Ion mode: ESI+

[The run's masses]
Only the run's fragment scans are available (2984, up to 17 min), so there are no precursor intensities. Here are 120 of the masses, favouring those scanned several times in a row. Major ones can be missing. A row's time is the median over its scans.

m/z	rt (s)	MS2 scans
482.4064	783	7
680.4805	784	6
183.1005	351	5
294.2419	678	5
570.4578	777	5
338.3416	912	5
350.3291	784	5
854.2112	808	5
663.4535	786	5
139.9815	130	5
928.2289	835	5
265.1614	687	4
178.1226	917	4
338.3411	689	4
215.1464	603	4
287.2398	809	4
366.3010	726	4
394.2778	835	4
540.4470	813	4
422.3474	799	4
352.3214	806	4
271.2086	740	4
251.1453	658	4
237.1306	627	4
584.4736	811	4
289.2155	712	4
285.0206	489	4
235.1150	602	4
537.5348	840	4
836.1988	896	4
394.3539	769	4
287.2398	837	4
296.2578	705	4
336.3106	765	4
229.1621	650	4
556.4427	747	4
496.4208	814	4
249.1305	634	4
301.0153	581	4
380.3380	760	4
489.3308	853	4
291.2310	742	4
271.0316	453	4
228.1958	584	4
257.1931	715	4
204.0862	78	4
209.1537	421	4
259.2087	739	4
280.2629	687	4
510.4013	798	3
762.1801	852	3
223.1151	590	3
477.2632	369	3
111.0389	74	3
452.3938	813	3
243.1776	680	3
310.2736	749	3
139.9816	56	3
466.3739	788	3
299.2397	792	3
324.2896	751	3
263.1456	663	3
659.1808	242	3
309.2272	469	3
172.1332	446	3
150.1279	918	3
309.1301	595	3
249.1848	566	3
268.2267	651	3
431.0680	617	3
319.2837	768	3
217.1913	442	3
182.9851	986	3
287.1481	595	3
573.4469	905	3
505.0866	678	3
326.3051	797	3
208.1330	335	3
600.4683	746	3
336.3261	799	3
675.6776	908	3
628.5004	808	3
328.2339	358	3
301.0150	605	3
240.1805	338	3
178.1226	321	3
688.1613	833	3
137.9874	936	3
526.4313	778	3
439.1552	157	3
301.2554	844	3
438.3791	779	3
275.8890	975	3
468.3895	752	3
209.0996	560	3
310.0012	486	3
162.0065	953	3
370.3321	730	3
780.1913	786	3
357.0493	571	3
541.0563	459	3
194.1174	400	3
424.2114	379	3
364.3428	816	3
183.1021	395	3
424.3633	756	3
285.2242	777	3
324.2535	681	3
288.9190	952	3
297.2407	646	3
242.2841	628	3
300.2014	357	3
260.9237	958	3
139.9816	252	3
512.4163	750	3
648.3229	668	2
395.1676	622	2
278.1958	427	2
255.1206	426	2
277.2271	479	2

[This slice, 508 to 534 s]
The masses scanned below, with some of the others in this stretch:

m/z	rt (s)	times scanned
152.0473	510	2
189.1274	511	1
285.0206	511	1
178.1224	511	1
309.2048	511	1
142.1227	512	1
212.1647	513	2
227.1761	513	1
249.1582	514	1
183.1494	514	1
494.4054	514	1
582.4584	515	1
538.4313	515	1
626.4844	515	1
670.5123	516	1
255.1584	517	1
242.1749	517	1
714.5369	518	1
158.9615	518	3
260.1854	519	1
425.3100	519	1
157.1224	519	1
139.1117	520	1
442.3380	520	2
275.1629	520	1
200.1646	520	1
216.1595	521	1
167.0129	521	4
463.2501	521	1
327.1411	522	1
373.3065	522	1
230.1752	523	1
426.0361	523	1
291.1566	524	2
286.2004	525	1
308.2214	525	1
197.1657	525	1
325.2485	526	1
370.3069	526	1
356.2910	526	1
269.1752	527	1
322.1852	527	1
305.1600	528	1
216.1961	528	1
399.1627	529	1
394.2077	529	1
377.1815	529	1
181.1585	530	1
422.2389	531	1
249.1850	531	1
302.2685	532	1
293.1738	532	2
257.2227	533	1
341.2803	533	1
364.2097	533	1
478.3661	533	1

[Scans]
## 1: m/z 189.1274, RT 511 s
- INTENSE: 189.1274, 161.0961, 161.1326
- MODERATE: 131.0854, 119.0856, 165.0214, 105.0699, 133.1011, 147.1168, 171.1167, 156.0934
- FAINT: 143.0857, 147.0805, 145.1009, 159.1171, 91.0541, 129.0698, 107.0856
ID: Composition C13H17O+; not identified further. Confidence 1.00.
Peak assignments: 91.0541 = C7H7+ (loss of C6H10O) | 105.0699 = C8H9+ (loss of C5H8O) | 107.0856 = C8H11+ (loss of C5H6O) | 119.0856 = C9H11+ (loss of C4H6O) | 129.0698 = C10H9+ (loss of C3H8O) | 131.0854 = C10H11+ (loss of C3H6O) | 133.1011 = C10H13+ (loss of C3H4O) | 143.0857 = C11H11+ (loss of C2H6O) | 145.1009 = C11H13+ (loss of C2H4O) | 147.0805 = C10H11O+ (loss of C3H6) | 147.1168 = C11H15+ (loss of C2H2O) | 156.0934 = C12H12+• | 159.1171 = C12H15+ (loss of CH2O) | 161.0961 = C11H13O+ (loss of C2H4) | 161.1326 = C12H17+ (loss of CO) | 171.1167 = C13H15+ (loss of H2O) | 189.1274 = precursor

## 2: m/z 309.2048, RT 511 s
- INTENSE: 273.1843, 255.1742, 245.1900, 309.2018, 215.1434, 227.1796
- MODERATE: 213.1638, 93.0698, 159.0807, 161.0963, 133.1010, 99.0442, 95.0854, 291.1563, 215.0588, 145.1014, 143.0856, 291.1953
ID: Ion formula probably C18H29O4+. Confidence 0.83.
Peak assignments: 93.0698 = C7H9+ | 95.0854 = C7H11+ | 99.0442 = C5H7O2+ | 133.1010 = C10H13+ | 143.0856 = C11H11+ | 145.1014 = C11H13+ | 159.0807 = C11H11O+ | 161.0963 = C11H13O+ | 213.1638 = C16H21+ | 215.1434 = C15H19O+ | 227.1796 = C17H23+ | 245.1900 = C17H25O+ (loss of CH2O2 + H2O) | 255.1742 = C18H23O+ (loss of 3 H2O) | 273.1843 = C18H25O2+ (loss of 2 H2O) | 291.1953 = C18H27O3+ (loss of H2O)

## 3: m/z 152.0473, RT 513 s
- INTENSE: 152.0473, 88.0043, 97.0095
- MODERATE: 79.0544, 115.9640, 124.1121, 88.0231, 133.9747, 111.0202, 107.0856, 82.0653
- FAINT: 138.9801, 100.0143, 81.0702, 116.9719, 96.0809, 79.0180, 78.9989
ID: By mass alone: 79.0544 C6H7+.

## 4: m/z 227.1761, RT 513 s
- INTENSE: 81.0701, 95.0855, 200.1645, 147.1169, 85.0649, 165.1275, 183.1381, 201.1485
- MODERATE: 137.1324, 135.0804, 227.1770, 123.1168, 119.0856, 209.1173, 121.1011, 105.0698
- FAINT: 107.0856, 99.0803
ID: Ion formula probably C12H23N2O2+. Confidence 0.82.
Peak assignments: 81.0701 = C6H9+ | 85.0649 = C5H9O+ | 95.0855 = C7H11+ | 99.0803 = C6H11O+ | 105.0698 = C8H9+ | 107.0856 = C8H11+ | 119.0856 = C9H11+ | 121.1011 = C9H13+ | 123.1168 = C9H15+ | 135.0804 = C9H11O+ | 137.1324 = C10H17+ (loss of C2H6N2O2) | 147.1169 = C11H15+ | 165.1275 = C11H17O+ (loss of CH6N2O) | 183.1381 = C11H19O2+ (loss of CH4N2) | 200.1645 = C11H22NO2+ (loss of HCN) | 227.1770 = precursor

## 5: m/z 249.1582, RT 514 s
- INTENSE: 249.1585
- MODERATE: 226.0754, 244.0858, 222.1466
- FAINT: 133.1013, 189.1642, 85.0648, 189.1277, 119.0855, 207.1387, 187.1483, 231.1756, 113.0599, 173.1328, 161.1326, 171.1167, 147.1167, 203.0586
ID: Ion formula probably C12H22N2NaO2+. Another ion of the same compound would help confirm this.

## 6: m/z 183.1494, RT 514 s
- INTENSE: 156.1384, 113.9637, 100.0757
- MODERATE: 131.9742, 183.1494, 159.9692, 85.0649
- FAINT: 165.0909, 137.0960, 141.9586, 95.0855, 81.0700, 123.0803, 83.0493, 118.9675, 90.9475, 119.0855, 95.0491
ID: Ion C10H19N2O+, likely [M+H]+ of C10H18N2O; structure open. Confidence 0.80.
Peak assignments: 81.0700 = C6H9+ | 83.0493 = C5H7O+ | 85.0649 = C5H9O+ (loss of C5H10N2) | 95.0855 = C7H11+ (loss of C3H8N2O) | 100.0757 = C5H10NO+ (loss of C5H9N) | 123.0803 = C8H11O+ (loss of C2H8N2) | 137.0960 = C9H13O+ (loss of CH6N2) | 156.1384 = C9H18NO+ (loss of HCN) | 183.1494 = precursor

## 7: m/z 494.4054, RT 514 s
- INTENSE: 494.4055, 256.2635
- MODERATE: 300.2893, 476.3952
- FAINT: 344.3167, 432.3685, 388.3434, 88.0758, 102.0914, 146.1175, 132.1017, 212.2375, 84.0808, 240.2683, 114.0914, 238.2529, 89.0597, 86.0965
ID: Ion C26H56NO7+, likely [M+H]+ of C26H55NO7; structure open. Confidence 0.85.
Peak assignments: 88.0758 = C4H10NO+ | 102.0914 = C5H12NO+ | 132.1017 = C6H14NO2+ | 146.1175 = C7H16NO2+ | 212.2375 = C14H30N+ | 256.2635 = C16H34NO+ | 300.2893 = C18H38NO2+ | 344.3167 = C20H42NO3+ | 388.3434 = C22H46NO4+ | 432.3685 = C24H50NO5+ (loss of C2H6O2) | 476.3952 = C26H54NO6+ (loss of H2O) | 494.4055 = precursor
Structure candidates for C26H55NO7 [M+H]+, most likely first: CCCCCCCCCCCCN(CCOCCO)CCOCCOCCOCCOCCO (in silico): 9% | CCCCCCCCCCCCN(CCOCCOCCO)CCOCCOCCOCCO (in silico): 5% | CCCCCCCCCCCCN(CCO)CCOCCOCCOCCOCCOCCO (in silico): 3% | none of these: 83%

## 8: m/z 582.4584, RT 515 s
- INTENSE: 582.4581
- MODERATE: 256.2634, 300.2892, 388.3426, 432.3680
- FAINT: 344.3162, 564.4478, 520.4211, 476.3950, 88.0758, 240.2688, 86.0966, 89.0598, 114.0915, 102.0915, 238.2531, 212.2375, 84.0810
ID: Losses from the precursor: H2O to 564.4478. Tentative formulas, best first: C30H64NO9+ 0.70. Top candidate: [M+H]+ of C30H63NO9. If C30H64NO9+: fragment formulas: 564.4478 C30H62NO8+, 520.4211 C28H58NO7+, 476.3950 C26H54NO6+, 432.3680 C24H50NO5+, 388.3426 C22H46NO4+, 344.3162 C20H42NO3+, 300.2892 C18H38NO2+, 256.2634 C16H34NO+, 240.2688 C16H34N+, 238.2531 C16H32N+, 212.2375 C14H30N+, 114.0915 C6H12NO+, 102.0915 C5H12NO+, 89.0598 C4H9O2+, 88.0758 C4H10NO+, 86.0966 C5H12N+, 84.0810 C5H10N+.

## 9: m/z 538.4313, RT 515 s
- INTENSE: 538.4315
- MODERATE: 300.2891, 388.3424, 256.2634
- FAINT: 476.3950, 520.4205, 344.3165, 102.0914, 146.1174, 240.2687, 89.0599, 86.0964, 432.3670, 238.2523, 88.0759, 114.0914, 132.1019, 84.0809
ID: Likely CCCCCCCCCCCCN(CCOCCOCCOCCO)CCOCCOCCOCCO or a close isomer (C28H59NO8, [M+H]+). Confidence 0.74. Likely class: Organonitrogen compounds.
Peak assignments: 84.0809 = C5H10N+ | 86.0964 = C5H12N+ | 88.0759 = C4H10NO+ | 102.0914 = C5H12NO+ | 114.0914 = C6H12NO+ | 132.1019 = C6H14NO2+ | 146.1174 = C7H16NO2+ | 238.2523 = C16H32N+ | 240.2687 = C16H34N+ | 256.2634 = C16H34NO+ | 300.2891 = C18H38NO2+ | 344.3165 = C20H42NO3+ | 388.3424 = C22H46NO4+ | 432.3670 = C24H50NO5+ | 476.3950 = C26H54NO6+ (loss of C2H6O2) | 520.4205 = C28H58NO7+ (loss of H2O) | 538.4315 = precursor

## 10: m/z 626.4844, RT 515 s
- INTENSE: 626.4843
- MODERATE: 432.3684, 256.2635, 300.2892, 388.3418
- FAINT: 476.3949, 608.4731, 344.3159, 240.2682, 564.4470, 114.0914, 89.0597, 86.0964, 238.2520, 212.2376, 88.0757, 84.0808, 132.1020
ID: Losses from the precursor: H2O to 608.4731. By mass alone: 89.0597 C4H9O2+, 88.0757 C4H10NO+, 86.0964 C5H12N+, 84.0808 C5H10N+. Tentative formulas, best first: C32H68NO10+ 0.48.

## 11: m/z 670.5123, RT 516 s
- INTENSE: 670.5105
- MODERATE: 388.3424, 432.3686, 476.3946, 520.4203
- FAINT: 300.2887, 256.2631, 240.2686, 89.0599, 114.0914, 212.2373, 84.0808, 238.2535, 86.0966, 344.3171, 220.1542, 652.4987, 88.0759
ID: By mass alone: 89.0599 C4H9O2+, 86.0966 C5H12N+, 84.0808 C5H10N+. Commonly read as 89.0599 (polyethylene glycol unit), though other structures fit. Tentative formulas, best first: C34H72NO11+ 0.13.

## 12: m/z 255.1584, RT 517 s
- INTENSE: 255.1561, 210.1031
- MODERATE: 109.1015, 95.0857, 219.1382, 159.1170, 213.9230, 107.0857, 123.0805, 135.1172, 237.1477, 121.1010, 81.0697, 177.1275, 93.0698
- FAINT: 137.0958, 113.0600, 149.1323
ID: Losses from the precursor: H2O to 237.1477, 2 H2O to 219.1382, C6H10O4 to 109.1015. By mass alone: 149.1323 C11H17+, 135.1172 C10H15+, 121.1010 C9H13+, 113.0600 C6H9O2+, 109.1015 C8H13+, 107.0857 C8H11+, 95.0857 C7H11+, 93.0698 C7H9+, 81.0697 C6H9+.

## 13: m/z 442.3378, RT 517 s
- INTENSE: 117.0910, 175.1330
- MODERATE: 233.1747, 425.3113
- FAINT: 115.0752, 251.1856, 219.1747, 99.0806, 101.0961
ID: Likely PPG (7), CC(O)COC(C)COC(C)COC(C)COC(C)COC(C)COC(C)CO (C21H44O8, [M+NH4]+). Confidence 0.76. Likely class: Organooxygen compounds.
Peak assignments: 115.0752 = C6H11O2+ | 117.0910 = C6H13O2+ | 175.1330 = C9H19O3+ | 233.1747 = C12H25O4+ | 251.1856 = C12H27O5+ | 425.3113 = C21H45O8+ (loss of NH3)
Structure candidates for C21H44O8 [M+NH4]+, most likely first: PPG (7), CC(O)COC(C)COC(C)COC(C)COC(C)COC(C)COC(C)CO: 76% | CC(O)COCC(C)OCC(C)OCC(C)OCC(C)OCC(C)OCC(C)O: 4% | none of these: 20%

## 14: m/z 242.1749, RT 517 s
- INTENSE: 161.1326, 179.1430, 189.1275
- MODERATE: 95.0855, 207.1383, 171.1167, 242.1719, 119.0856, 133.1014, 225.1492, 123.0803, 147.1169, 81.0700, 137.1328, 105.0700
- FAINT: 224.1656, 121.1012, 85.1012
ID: Composition C13H24NO3+; not identified further. Confidence 0.99.
Peak assignments: 81.0700 = C6H9+ | 85.1012 = C6H13+ | 95.0855 = C7H11+ | 105.0700 = C8H9+ | 119.0856 = C9H11+ | 121.1012 = C9H13+ | 123.0803 = C8H11O+ | 133.1014 = C10H13+ | 137.1328 = C10H17+ | 147.1169 = C11H15+ | 161.1326 = C12H17+ | 171.1167 = C13H15+ | 179.1430 = C12H19O+ (loss of CH5NO2) | 189.1275 = C13H17O+ (loss of 2 H2O + NH3) | 207.1383 = C13H19O2+ (loss of H2O + NH3) | 224.1656 = C13H22NO2+ (loss of H2O) | 225.1492 = C13H21O3+ (loss of NH3)

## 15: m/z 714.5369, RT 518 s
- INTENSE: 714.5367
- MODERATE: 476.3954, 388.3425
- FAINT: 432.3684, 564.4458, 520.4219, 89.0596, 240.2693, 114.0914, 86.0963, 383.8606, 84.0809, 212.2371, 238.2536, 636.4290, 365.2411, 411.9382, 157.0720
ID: Ion formula probably C36H76NO12+. Confidence 0.61.
Peak assignments: 84.0809 = C5H10N+ | 86.0963 = C5H12N+ | 89.0596 = C4H9O2+ | 114.0914 = C6H12NO+ | 212.2371 = C14H30N+ | 238.2536 = C16H32N+ | 240.2693 = C16H34N+ | 388.3425 = C22H46NO4+ | 432.3684 = C24H50NO5+ | 476.3954 = C26H54NO6+ | 520.4219 = C28H58NO7+ | 564.4458 = C30H62NO8+ | 714.5367 = precursor
Structure candidates for C36H75NO12 [M+H]+, most likely first: CCCCCCCCCCCCN(CCOCCOCCOCCOCCOCCO)CCOCCOCCOCCOCCOCCO (in silico): 16% | none of these: 84%

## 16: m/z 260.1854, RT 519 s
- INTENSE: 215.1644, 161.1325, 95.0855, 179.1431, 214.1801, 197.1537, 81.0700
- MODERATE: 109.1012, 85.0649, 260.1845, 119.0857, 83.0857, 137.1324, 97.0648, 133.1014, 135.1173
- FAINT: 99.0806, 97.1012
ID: Composition C13H26NO4+; not identified further. Confidence 0.99.
Peak assignments: 81.0700 = C6H9+ | 83.0857 = C6H11+ | 85.0649 = C5H9O+ | 95.0855 = C7H11+ | 97.0648 = C6H9O+ | 97.1012 = C7H13+ | 99.0806 = C6H11O+ | 109.1012 = C8H13+ | 119.0857 = C9H11+ | 133.1014 = C10H13+ | 135.1173 = C10H15+ | 137.1324 = C10H17+ | 161.1325 = C12H17+ | 179.1431 = C12H19O+ | 197.1537 = C12H21O2+ (loss of CH5NO2) | 214.1801 = C12H24NO2+ (loss of CH2O2) | 215.1644 = C12H23O3+ (loss of CH3NO) | 260.1845 = precursor

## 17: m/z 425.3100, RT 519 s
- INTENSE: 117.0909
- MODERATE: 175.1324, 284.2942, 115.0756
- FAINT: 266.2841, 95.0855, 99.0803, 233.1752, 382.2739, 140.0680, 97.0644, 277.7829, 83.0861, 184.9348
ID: Elutes with scan 13, and the two masses fit one molecule, C21H44O8, as [M+NH4]+ there and [M+H]+ here. Tentatively PPG (7), CC(O)COC(C)COC(C)COC(C)COC(C)COC(C)COC(C)CO (C21H44O8, [M+H]+). Confidence 0.67. Likely class: Organooxygen compounds.
Peak assignments: 115.0756 = C6H11O2+ | 117.0909 = C6H13O2+ | 175.1324 = C9H19O3+
Structure candidates for C21H44O8 [M+H]+, most likely first: PPG (7), CC(O)COC(C)COC(C)COC(C)COC(C)COC(C)COC(C)CO: 67% | CC(O)COCC(C)OCC(C)OCC(C)OCC(C)OCC(C)OCC(C)O: 7% | OCCCOCCCOCCCOCCCOCCCOCCCOCCCO: 6% | none of these: 20%

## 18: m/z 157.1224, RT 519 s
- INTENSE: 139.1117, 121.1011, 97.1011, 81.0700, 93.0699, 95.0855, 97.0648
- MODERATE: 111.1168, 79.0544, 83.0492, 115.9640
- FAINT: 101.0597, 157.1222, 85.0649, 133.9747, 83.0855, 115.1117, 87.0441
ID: Ion C9H17O2+, likely [M+H]+ of C9H16O2; structure open. Confidence 0.94.
Peak assignments: 79.0544 = C6H7+ | 81.0700 = C6H9+ (loss of C3H8O2) | 83.0492 = C5H7O+ (loss of C4H10O) | 93.0699 = C7H9+ | 95.0855 = C7H11+ (loss of C2H6O2) | 97.0648 = C6H9O+ (loss of C3H8O) | 97.1011 = C7H13+ (loss of C2H4O2) | 101.0597 = C5H9O2+ (loss of C4H8) | 111.1168 = C8H15+ (loss of CH2O2) | 121.1011 = C9H13+ (loss of 2 H2O) | 139.1117 = C9H15O+ (loss of H2O) | 157.1222 = precursor
Structure candidates for C9H16O2 [M+H]+, most likely first: 3-Methyl-4-octanolide, CCCCC1OC(=O)CC1C: 18% | 4,4-dimethyl-5-propan-2-yloxolan-2-one, CC(C)C1OC(=O)CC1(C)C: 6% | 4-butyl-4-methyloxolan-2-one, CCCCC1(C)COC(=O)C1: 5% | none of these: 71%

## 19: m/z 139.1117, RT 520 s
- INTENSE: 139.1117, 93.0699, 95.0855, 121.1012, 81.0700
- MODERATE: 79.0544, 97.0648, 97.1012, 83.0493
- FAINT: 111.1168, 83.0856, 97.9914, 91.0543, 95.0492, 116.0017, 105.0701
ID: Appears at about the same time as scan 18, and together they fit one molecule, C9H16O2, as [M+H]+ there and [M+H-H2O]+ here. So this ion is probably C9H15O+.
Peak assignments: 79.0544 = C6H7+ (loss of C3H8O) | 81.0700 = C6H9+ (loss of C3H6O) | 83.0493 = C5H7O+ (loss of C4H8) | 83.0856 = C6H11+ (loss of C3H4O) | 91.0543 = C7H7+ | 93.0699 = C7H9+ (loss of C2H6O) | 95.0855 = C7H11+ (loss of C2H4O) | 97.0648 = C6H9O+ (loss of C3H6) | 97.1012 = C7H13+ (loss of C2H2O) | 111.1168 = C8H15+ (loss of CO) | 121.1012 = C9H13+ (loss of H2O) | 139.1117 = precursor

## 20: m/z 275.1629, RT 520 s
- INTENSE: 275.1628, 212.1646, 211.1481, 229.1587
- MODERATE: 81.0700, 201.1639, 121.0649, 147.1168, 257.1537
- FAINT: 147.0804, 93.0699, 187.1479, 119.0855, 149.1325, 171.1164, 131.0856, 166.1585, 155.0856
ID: Ion C17H23O3+, likely [M+H]+ of C17H22O3; structure open. Confidence 0.89.
Peak assignments: 81.0700 = C6H9+ | 93.0699 = C7H9+ | 119.0855 = C9H11+ | 121.0649 = C8H9O+ | 131.0856 = C10H11+ | 147.0804 = C10H11O+ | 147.1168 = C11H15+ | 149.1325 = C11H17+ | 155.0856 = C12H11+ | 171.1164 = C13H15+ | 187.1479 = C14H19+ (loss of C3H4O3) | 201.1639 = C15H21+ (loss of C2H2O3) | 211.1481 = C16H19+ (loss of CH2O2 + H2O) | 229.1587 = C16H21O+ (loss of CH2O2) | 257.1537 = C17H21O2+ (loss of H2O) | 275.1628 = precursor

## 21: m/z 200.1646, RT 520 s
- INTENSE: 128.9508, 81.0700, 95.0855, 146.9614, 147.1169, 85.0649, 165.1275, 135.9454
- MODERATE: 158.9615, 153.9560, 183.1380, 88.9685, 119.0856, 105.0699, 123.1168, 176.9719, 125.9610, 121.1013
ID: Composition C11H22NO2+; not identified further. Confidence 0.96.
Peak assignments: 81.0700 = C6H9+ | 85.0649 = C5H9O+ | 95.0855 = C7H11+ | 105.0699 = C8H9+ | 119.0856 = C9H11+ | 121.1013 = C9H13+ | 123.1168 = C9H15+ (loss of C2H7NO2) | 147.1169 = C11H15+ (loss of 2 H2O + NH3) | 165.1275 = C11H17O+ (loss of H2O + NH3) | 183.1380 = C11H19O2+ (loss of NH3)

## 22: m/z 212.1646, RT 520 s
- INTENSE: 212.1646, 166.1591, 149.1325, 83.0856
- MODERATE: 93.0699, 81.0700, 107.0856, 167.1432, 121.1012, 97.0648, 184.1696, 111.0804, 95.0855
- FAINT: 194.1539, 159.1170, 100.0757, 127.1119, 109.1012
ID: Composition C12H22NO2+; not identified further. Confidence 1.00.
Peak assignments: 81.0700 = C6H9+ | 83.0856 = C6H11+ | 93.0699 = C7H9+ | 95.0855 = C7H11+ | 97.0648 = C6H9O+ | 100.0757 = C5H10NO+ | 107.0856 = C8H11+ | 109.1012 = C8H13+ | 111.0804 = C7H11O+ | 121.1012 = C9H13+ (loss of C3H9NO2) | 127.1119 = C8H15O+ (loss of C4H7NO) | 149.1325 = C11H17+ (loss of CH5NO2) | 159.1170 = C12H15+ (loss of 2 H2O + NH3) | 166.1591 = C11H20N+ (loss of CH2O2) | 167.1432 = C11H19O+ (loss of CH3NO) | 184.1696 = C11H22NO+ (loss of CO) | 194.1539 = C12H20NO+ (loss of H2O) | 212.1646 = precursor

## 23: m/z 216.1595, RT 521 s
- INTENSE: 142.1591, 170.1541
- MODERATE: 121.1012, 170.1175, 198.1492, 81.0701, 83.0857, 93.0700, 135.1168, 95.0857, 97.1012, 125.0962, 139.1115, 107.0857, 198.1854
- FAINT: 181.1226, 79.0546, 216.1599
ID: Ion C11H22NO3+, likely [M+H]+ of C11H21NO3; structure open. Confidence 0.92.
Peak assignments: 79.0546 = C6H7+ | 81.0701 = C6H9+ | 83.0857 = C6H11+ | 93.0700 = C7H9+ | 95.0857 = C7H11+ | 97.1012 = C7H13+ | 107.0857 = C8H11+ | 121.1012 = C9H13+ | 125.0962 = C8H13O+ (loss of C3H9NO2) | 135.1168 = C10H15+ | 139.1115 = C9H15O+ (loss of C2H7NO2) | 142.1591 = C9H20N+ (loss of C2H2O3) | 170.1175 = C9H16NO2+ (loss of C2H6O) | 170.1541 = C10H20NO+ (loss of CH2O2) | 181.1226 = C11H17O2+ (loss of H2O + NH3) | 198.1492 = C11H20NO2+ (loss of H2O) | 216.1599 = precursor

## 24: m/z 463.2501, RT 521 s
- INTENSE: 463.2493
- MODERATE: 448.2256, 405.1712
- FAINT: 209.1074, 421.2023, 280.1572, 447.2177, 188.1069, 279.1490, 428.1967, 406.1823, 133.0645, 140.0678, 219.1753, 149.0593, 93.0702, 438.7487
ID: Losses from the precursor: C3H6 to 421.2023. Tentative formulas, best first: C29H36ClN2O+ 0.42.

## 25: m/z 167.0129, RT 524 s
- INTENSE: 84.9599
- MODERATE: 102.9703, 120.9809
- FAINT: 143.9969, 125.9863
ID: Reads as inorganic or metal-containing ion. Confidence 0.80.

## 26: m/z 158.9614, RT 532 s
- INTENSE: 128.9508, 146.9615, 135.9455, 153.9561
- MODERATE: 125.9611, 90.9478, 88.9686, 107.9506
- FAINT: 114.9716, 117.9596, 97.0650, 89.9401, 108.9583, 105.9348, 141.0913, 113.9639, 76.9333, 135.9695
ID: Reads as salt cluster ion. Confidence 0.80.

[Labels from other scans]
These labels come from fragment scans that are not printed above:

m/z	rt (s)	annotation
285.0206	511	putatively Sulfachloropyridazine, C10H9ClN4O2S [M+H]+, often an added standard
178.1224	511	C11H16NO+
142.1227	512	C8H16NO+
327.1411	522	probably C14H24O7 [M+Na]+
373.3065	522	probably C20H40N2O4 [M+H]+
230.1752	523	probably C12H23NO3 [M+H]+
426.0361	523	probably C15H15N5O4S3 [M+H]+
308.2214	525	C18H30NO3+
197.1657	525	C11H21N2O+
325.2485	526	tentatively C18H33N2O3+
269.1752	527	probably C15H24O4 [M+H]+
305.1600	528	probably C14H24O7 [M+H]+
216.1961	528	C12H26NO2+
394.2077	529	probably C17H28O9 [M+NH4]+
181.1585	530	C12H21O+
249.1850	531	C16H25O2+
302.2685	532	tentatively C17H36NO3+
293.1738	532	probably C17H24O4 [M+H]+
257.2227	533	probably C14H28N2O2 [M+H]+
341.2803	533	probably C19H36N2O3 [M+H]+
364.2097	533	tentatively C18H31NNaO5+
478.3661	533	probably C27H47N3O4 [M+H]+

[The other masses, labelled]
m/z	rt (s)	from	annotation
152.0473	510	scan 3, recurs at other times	unknown (perhaps background, or a peak's tail)
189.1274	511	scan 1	C13H17O+
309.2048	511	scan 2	tentatively C18H29O4+
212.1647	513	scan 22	C12H22NO2+
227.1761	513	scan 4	tentatively C12H23N2O2+
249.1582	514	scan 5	tentatively C12H22N2NaO2+
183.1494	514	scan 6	probably C10H18N2O [M+H]+
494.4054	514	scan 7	probably C26H55NO7 [M+H]+, in a PEG-type series, so probably a contaminant
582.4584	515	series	probably a PEG-type polymer or detergent, one of a series with steps of C2H4O
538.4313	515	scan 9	likely CCCCCCCCCCCCN(CCOCCOCCOCCO)CCOCCOCCOCCO or an isomer, C28H59NO8 [M+H]+, usually a lab contaminant
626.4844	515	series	probably a PEG-type polymer or detergent, one of a series with steps of C2H4O
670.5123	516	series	probably a PEG-type polymer or detergent, one of a series with steps of C2H4O
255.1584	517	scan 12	unknown
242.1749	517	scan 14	C13H24NO3+
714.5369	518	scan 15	tentatively C36H76NO12+, in a PEG-type series, so probably a contaminant
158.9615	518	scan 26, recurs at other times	probably a salt cluster ion (perhaps background, or a peak's tail)
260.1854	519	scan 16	C13H26NO4+
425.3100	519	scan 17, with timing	probably [M+H]+ of the molecule that gives 442.3380 (likely PPG (7)), usually a lab contaminant
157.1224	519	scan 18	probably C9H16O2 [M+H]+
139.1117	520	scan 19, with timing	probably [M+H-H2O]+ of the molecule that gives 157.1224 (C9H16O2)
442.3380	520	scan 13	likely PPG (7), C21H44O8 [M+NH4]+, usually a lab contaminant
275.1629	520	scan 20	probably C17H22O3 [M+H]+
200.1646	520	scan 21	C11H22NO2+
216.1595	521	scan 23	probably C11H21NO3 [M+H]+
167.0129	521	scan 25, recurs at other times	probably an inorganic or metal-containing ion (perhaps background, or a peak's tail)
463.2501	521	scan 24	unknown
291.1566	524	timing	probably [M+Na]+ of the molecule that gives 269.1752 (C15H24O4)
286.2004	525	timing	probably [M+NH4]+ of the molecule that gives 269.1752 (C15H24O4)
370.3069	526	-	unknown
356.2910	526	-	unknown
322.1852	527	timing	probably [M+NH4]+ of the molecule that gives 305.1600 (C14H24O7)
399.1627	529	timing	probably [M+Na]+ of the molecule that gives 394.2077 (C17H28O9)
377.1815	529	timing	probably [M+H]+ of the molecule that gives 394.2077 (C17H28O9)
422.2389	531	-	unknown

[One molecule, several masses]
- At 519 s, 2 masses probably come from one molecule, C9H16O2: 157.1224 [M+H]+ and 139.1117 [M+H-H2O]+.
- At 520 s, 2 masses probably come from one molecule, likely PPG (7) (C21H44O8), usually a lab contaminant: 442.3380 [M+NH4]+ and 425.3100 [M+H]+.
- At 527 s, 3 masses probably come from one molecule, C15H24O4: 269.1752 [M+H]+, 291.1566 [M+Na]+ and 286.2004 [M+NH4]+.
- At 528 s, 2 masses probably come from one molecule, C14H24O7: 305.1600 [M+H]+ and 322.1852 [M+NH4]+.
- At 529 s, 3 masses probably come from one molecule, C17H28O9: 394.2077 [M+NH4]+, 377.1815 [M+H]+ and 399.1627 [M+Na]+.